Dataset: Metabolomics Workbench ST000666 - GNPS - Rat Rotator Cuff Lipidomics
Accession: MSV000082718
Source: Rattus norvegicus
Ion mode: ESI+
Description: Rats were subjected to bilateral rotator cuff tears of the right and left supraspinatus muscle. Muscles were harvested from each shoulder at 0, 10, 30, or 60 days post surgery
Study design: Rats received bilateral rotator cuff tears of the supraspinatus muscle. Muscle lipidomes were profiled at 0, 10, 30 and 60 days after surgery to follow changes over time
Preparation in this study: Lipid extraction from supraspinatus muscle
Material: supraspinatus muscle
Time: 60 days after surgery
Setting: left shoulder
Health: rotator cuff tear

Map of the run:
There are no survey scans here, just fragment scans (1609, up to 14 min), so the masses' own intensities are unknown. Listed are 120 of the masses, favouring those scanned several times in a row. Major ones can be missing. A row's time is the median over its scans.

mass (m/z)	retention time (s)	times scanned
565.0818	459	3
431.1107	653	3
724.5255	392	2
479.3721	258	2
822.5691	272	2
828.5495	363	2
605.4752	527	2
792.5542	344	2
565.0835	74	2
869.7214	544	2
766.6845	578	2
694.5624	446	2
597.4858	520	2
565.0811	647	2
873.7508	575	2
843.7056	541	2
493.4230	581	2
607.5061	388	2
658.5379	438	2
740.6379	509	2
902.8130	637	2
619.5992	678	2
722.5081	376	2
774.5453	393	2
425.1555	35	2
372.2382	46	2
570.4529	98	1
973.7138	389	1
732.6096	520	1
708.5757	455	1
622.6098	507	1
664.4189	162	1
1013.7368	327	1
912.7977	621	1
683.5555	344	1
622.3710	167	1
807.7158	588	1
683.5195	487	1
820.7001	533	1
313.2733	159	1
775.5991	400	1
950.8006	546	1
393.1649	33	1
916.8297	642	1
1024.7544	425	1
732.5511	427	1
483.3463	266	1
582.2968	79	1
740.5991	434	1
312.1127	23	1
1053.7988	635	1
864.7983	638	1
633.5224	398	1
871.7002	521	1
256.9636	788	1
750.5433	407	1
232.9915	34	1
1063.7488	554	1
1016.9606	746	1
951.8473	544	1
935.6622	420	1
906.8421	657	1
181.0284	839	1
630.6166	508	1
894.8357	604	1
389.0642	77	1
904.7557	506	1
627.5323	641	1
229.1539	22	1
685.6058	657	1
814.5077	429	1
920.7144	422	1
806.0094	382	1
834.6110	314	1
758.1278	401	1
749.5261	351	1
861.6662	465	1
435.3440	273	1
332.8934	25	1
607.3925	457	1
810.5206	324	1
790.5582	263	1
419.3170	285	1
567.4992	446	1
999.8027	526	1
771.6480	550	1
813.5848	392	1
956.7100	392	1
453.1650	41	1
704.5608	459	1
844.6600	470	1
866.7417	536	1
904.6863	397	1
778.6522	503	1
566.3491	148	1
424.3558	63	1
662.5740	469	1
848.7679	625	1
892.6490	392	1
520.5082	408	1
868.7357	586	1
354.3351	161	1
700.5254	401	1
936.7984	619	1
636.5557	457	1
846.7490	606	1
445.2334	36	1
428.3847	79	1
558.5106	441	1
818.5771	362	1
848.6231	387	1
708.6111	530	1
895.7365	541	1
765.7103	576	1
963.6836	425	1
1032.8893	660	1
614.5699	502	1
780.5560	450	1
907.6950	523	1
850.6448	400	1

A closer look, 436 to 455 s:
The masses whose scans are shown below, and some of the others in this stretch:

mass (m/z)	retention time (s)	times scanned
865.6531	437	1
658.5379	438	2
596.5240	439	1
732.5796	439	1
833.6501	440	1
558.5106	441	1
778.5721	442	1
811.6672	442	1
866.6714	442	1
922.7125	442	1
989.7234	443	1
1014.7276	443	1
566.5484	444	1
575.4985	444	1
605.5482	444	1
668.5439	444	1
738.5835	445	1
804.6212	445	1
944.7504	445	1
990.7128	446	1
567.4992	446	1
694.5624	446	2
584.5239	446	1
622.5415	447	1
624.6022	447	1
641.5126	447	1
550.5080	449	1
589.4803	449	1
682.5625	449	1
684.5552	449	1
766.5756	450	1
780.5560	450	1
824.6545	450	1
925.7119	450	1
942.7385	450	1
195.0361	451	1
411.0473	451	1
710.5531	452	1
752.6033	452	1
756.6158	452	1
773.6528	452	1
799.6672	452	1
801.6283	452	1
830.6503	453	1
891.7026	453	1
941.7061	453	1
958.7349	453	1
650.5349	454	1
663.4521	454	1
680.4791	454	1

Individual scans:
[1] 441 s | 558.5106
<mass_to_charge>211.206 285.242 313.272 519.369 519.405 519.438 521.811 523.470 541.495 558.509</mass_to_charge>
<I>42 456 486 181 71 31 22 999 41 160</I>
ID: DG 14:0_16:0, C33H64O5, [M+NH4]+; diacylglycerol by its class-specific fragments. The spectrum gives chain length, not branching or attachment site.
Assigned peaks: 211.206 C14H27O+; 285.242 C17H33O3+; 313.272 C19H37O3+; 523.470 C33H63O4+ loss of H2O + NH3; 558.509 C33H68NO5+ (precursor)

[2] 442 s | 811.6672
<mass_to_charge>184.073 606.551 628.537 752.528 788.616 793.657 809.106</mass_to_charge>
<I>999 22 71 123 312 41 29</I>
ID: SM 42:3;O2, C47H91N2O6P, [M+H]+; sphingomyelin by its class-specific fragments.
Assigned peaks: 184.073 C5H15NO4P+; 793.657 C47H90N2O5P+ loss of H2O

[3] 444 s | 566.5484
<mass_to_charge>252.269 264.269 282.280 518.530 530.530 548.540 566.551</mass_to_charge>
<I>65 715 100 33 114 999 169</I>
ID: ceramide; Cer 18:1;O2/18:0; C36H71NO3; [M+H]+. Double-bond positions are not determined.
Assigned peaks: 252.269 C17H34N+; 264.269 C18H34N+; 282.280 C18H36NO+; 530.530 C36H68NO+ loss of 2 H2O; 548.540 C36H70NO2+ loss of H2O; 566.551 C36H72NO3+ (precursor)

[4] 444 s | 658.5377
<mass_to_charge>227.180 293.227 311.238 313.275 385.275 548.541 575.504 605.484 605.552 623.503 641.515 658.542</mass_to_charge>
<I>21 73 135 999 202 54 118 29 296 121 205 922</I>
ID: Fragments are those of a diacylglycerol. Mass fits DG 16:0_22:6, C41H68O5, as [M+NH4]+. Chain lengths come from the fragments; sn-positions and double-bond positions are open.
Assigned peaks: 293.227 C22H29+; 311.238 C22H31O+; 313.275 C19H37O3+; 385.275 C25H37O3+; 575.504 C37H67O4+ loss of C4H5NO; 623.503 C41H67O4+ loss of H2O + NH3; 641.515 C41H69O5+ loss of NH3; 658.542 C41H72NO5+ (precursor)

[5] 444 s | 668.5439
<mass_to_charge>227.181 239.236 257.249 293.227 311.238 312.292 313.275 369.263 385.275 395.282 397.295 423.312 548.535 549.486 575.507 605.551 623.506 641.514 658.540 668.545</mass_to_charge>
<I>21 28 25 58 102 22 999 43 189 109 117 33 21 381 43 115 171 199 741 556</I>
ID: C39H74NO7+; most likely C39H70O7 as [M+NH4]+. No structure assigned. Confidence 0.74.
Assigned peaks: 293.227 C22H29+; 311.238 C22H31O+; 313.275 C19H37O3+; 369.263 C21H37O5+; 395.282 C23H39O5+; 397.295 C23H41O5+; 549.486 C35H65O4+; 575.507 C37H67O4+ loss of C2H7NO3; 668.545 C39H74NO7+ (precursor)

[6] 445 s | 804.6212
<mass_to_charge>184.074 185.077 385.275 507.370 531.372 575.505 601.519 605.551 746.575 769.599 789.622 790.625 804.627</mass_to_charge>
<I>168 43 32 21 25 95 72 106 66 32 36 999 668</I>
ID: Ion formula probably C46H88NNaO6P+. Another ion of the same compound would help confirm this.

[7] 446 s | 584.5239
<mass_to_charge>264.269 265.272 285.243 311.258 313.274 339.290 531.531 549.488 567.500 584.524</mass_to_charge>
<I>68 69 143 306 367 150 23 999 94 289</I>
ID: Level 3: DG 32:1 | C35H66O5 | [M+NH4]+.
Assigned peaks: 264.269 C18H34N+; 285.243 C17H33O3+; 311.258 C19H35O3+; 313.274 C19H37O3+; 339.290 C21H39O3+; 549.488 C35H65O4+ loss of H2O + NH3; 567.500 C35H67O5+ loss of NH3; 584.524 C35H70NO5+ (precursor)

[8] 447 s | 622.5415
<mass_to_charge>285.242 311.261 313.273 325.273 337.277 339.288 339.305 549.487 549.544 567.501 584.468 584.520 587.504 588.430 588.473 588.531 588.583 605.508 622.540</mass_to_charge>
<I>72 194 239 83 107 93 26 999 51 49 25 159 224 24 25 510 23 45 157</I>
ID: Ion formula probably C38H72NO5+.
Assigned peaks: 285.242 C17H33O3+; 313.273 C19H37O3+; 325.273 C20H37O3+; 339.288 C21H39O3+; 549.487 C35H65O4+ loss of C3H7NO; 567.501 C35H67O5+ loss of C3H5N; 587.504 C38H67O4+ loss of H2O + NH3; 622.540 C38H72NO5+ (precursor)

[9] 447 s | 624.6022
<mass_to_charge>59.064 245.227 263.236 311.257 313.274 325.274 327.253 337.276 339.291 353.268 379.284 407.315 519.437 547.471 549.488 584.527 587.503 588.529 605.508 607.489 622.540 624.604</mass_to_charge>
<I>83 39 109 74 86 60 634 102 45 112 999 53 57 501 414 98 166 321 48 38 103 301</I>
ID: Reads as inorganic or metal-containing ion. A better scan would help confirm this. Confidence 0.77.

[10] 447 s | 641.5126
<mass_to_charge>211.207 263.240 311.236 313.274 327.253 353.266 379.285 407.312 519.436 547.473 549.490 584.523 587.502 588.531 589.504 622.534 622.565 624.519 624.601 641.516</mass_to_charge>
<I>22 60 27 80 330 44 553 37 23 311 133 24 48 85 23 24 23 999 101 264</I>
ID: C41H69O5+; most likely C41H68O5 as [M+H]+. No structure assigned. Confidence 0.76.
Assigned peaks: 313.274 C19H37O3+; 327.253 C19H35O4+; 353.266 C21H37O4+; 379.285 C23H39O4+; 547.473 C35H63O4+ loss of C6H6O; 549.490 C35H65O4+ loss of C6H4O; 587.502 C38H67O4+ loss of C3H2O; 641.516 C41H69O5+ (precursor)

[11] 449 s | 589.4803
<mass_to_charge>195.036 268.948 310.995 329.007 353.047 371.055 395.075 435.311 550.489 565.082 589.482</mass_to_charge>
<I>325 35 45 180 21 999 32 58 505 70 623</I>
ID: Comes out with scan 7, and together they fit one molecule, C35H66O5, as [M+NH4]+ there and [M+Na]+ here. That would make the ion C35H66NaO5+.

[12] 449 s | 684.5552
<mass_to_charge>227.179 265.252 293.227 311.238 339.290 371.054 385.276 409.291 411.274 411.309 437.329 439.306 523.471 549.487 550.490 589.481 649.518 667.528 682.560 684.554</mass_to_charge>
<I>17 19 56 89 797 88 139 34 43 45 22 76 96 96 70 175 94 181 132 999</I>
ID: DG 18:1_22:6, C43H70O5, [M+NH4]+; diacylglycerol by its class-specific fragments.
Assigned peaks: 293.227 C22H29+; 311.238 C22H31O+; 339.290 C21H39O3+; 385.276 C25H37O3+; 411.309 C24H43O5+; 523.471 C33H63O4+; 549.487 C35H65O4+; 589.481 C37H65O5+ loss of C6H9N; 649.518 C43H69O4+ loss of H2O + NH3; 667.528 C43H71O5+ loss of NH3; 684.554 C43H74NO5+ (precursor)

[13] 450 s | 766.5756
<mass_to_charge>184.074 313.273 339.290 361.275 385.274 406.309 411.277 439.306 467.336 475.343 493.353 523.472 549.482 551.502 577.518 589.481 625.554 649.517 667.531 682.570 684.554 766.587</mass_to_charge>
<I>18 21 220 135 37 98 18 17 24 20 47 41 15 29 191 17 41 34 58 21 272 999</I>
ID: The ion is C44H81NO7P+. Confidence 0.98.
Assigned peaks: 184.074 C5H15NO4P+; 313.273 C19H37O3+; 339.290 C21H39O3+; 361.275 C23H37O3+; 523.472 C33H63O4+; 551.502 C35H67O4+; 577.518 C37H69O4+; 625.554 C42H73O3+

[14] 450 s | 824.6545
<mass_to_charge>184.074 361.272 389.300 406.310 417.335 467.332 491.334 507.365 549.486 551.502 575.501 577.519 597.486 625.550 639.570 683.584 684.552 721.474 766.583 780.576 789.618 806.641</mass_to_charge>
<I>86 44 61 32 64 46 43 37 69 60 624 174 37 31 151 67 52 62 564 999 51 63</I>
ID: Ion formula probably C48H91NO7P+. A better scan would help confirm this. Confidence 0.62.
Assigned peaks: 184.074 C5H15NO4P+; 361.272 C23H37O3+; 417.335 C27H45O3+; 467.332 C27H48O4P+; 549.486 C35H65O4+; 551.502 C35H67O4+; 575.501 C37H67O4+; 577.519 C37H69O4+; 639.570 C43H75O3+; 789.618 C48H86O6P+ loss of H2O + NH3; 806.641 C48H89NO6P+ loss of H2O

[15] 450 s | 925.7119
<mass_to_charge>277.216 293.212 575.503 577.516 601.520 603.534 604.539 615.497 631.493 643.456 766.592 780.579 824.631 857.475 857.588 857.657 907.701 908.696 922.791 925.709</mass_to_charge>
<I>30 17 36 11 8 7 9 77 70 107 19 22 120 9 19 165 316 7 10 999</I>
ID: Mass differences fit H2O to 907.701, C5H8 to 857.657.

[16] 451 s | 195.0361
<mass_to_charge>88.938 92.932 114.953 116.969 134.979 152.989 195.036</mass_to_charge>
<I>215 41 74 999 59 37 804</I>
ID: Reads as inorganic or metal-containing ion. Confidence 0.80.

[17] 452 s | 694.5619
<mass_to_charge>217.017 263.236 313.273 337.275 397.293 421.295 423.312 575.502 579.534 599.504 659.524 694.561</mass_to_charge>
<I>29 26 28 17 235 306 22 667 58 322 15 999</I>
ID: Candidate ion formulas, none certain: C41H76NO7+ 0.67. Assuming C41H76NO7+: assigned product ions: 599.504 C39H67O4+, 579.534 C37H71O4+, 575.502 C37H67O4+, 421.295 C25H41O5+, 397.293 C23H41O5+, 313.273 C19H37O3+.

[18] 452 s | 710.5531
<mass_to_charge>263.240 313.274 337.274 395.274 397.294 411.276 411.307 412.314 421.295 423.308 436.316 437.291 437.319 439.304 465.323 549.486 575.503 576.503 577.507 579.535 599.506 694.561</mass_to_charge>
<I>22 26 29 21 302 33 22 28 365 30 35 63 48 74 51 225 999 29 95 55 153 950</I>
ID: Candidate ion formulas, none certain: C41H76NO8+ 0.73. Top candidate: [M+H]+ of C41H75NO8. Assuming C41H76NO8+: fragments: 599.506 C39H67O4+, 579.535 C37H71O4+, 575.503 C37H67O4+, 549.486 C35H65O4+, 465.323 C27H45O6+, 439.304 C25H43O6+, 437.291 C25H41O6+, 421.295 C25H41O5+, 397.294 C23H41O5+.

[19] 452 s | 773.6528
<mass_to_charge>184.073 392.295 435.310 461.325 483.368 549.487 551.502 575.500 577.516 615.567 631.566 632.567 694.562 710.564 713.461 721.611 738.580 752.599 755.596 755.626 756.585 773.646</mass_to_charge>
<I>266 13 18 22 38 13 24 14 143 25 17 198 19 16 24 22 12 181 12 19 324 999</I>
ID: [M+H]+ of SM 39:1;O2, C44H89N2O6P (rule-based lipid annotation).
Assigned peaks: 184.073 C5H15NO4P+; 773.646 C44H90N2O6P+ (precursor)

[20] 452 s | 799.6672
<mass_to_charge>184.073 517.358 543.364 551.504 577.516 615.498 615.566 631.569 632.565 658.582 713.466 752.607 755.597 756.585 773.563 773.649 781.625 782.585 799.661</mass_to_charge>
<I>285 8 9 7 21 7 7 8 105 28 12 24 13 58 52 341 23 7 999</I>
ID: [M+H]+ of SM 41:2;O2, C46H91N2O6P (rule-based lipid annotation).
Assigned peaks: 184.073 C5H15NO4P+; 773.649 C44H90N2O6P+ loss of C2H2; 799.661 C46H92N2O6P+ (precursor)

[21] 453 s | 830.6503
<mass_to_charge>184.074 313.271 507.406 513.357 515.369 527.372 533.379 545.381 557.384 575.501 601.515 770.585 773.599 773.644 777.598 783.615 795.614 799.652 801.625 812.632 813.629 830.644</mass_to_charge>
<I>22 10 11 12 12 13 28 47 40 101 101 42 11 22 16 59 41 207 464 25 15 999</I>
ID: Ion formula probably C48H89NNaO8+. Another ion of the same compound would help confirm this. Confidence 0.52.
Assigned peaks: 533.379 C30H54NaO6+; 545.381 C31H54NaO6+; 557.384 C32H54NaO6+; 770.585 C45H81NNaO7+ loss of C3H8O; 783.615 C47H84NaO7+ loss of CH5NO; 801.625 C47H86NaO8+ loss of CH3N; 812.632 C48H87NNaO7+ loss of H2O; 830.644 C48H89NNaO8+ (precursor)

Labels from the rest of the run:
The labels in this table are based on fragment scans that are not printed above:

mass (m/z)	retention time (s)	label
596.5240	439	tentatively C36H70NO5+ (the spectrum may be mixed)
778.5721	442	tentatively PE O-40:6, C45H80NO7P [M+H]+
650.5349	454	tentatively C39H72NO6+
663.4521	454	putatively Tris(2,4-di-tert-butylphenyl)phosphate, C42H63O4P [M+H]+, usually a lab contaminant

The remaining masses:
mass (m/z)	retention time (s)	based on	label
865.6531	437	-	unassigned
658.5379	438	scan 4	DG 16:0_22:6, C41H68O5 [M+NH4]+
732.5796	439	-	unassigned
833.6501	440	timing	probably [M+Na]+ of the molecule that gives 811.6672 (SM 42:3;O2)
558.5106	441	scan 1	DG 14:0_16:0, C33H64O5 [M+NH4]+
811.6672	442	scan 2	SM 42:3;O2, C47H91N2O6P [M+H]+
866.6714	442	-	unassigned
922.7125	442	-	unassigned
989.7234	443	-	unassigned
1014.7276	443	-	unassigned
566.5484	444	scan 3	Cer 18:1;O2/18:0, C36H71NO3 [M+H]+
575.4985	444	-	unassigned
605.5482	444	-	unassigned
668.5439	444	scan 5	probably C39H70O7 [M+NH4]+
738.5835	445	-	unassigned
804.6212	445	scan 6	tentatively C46H88NNaO6P+
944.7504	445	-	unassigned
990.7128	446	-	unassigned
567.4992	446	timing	probably [M+H]+ of the molecule that gives 584.5239 (DG 32:1)
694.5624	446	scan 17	unassigned
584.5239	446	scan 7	DG 32:1, C35H66O5 [M+NH4]+
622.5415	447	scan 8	tentatively C38H72NO5+
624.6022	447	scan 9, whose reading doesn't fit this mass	unassigned
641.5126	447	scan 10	probably C41H68O5 [M+H]+
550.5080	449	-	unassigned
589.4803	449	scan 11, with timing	probably [M+Na]+ of the molecule that gives 584.5239 (DG 32:1)
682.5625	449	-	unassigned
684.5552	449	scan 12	DG 18:1_22:6, C43H70O5 [M+NH4]+
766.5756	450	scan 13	C44H81NO7P+
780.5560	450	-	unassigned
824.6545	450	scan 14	tentatively C48H91NO7P+
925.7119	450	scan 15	unassigned
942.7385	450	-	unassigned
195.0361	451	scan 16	probably an inorganic or metal-containing ion
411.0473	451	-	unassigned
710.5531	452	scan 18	unassigned
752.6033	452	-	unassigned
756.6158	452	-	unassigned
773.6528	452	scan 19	SM 39:1;O2, C44H89N2O6P [M+H]+
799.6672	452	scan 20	SM 41:2;O2, C46H91N2O6P [M+H]+
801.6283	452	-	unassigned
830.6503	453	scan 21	tentatively C48H89NNaO8+
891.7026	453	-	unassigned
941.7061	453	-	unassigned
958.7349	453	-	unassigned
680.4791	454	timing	probably [M+NH4]+ of the molecule that gives 663.4521 (putatively Tris(2,4-di-tert-butylphenyl)phosphate), usually a lab contaminant

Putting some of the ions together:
- At 442 s, 2 masses probably come from one molecule, SM 42:3;O2 (C47H91N2O6P): 811.6672 [M+H]+ and 833.6501 [M+Na]+.
- At 446 s, 3 masses probably come from one molecule, DG 32:1 (C35H66O5): 584.5239 [M+NH4]+, 567.4992 [M+H]+ and 589.4803 [M+Na]+.
- At 454 s, 2 masses probably come from one molecule, putatively Tris(2,4-di-tert-butylphenyl)phosphate (C42H63O4P), usually a lab contaminant: 663.4521 [M+H]+ and 680.4791 [M+NH4]+.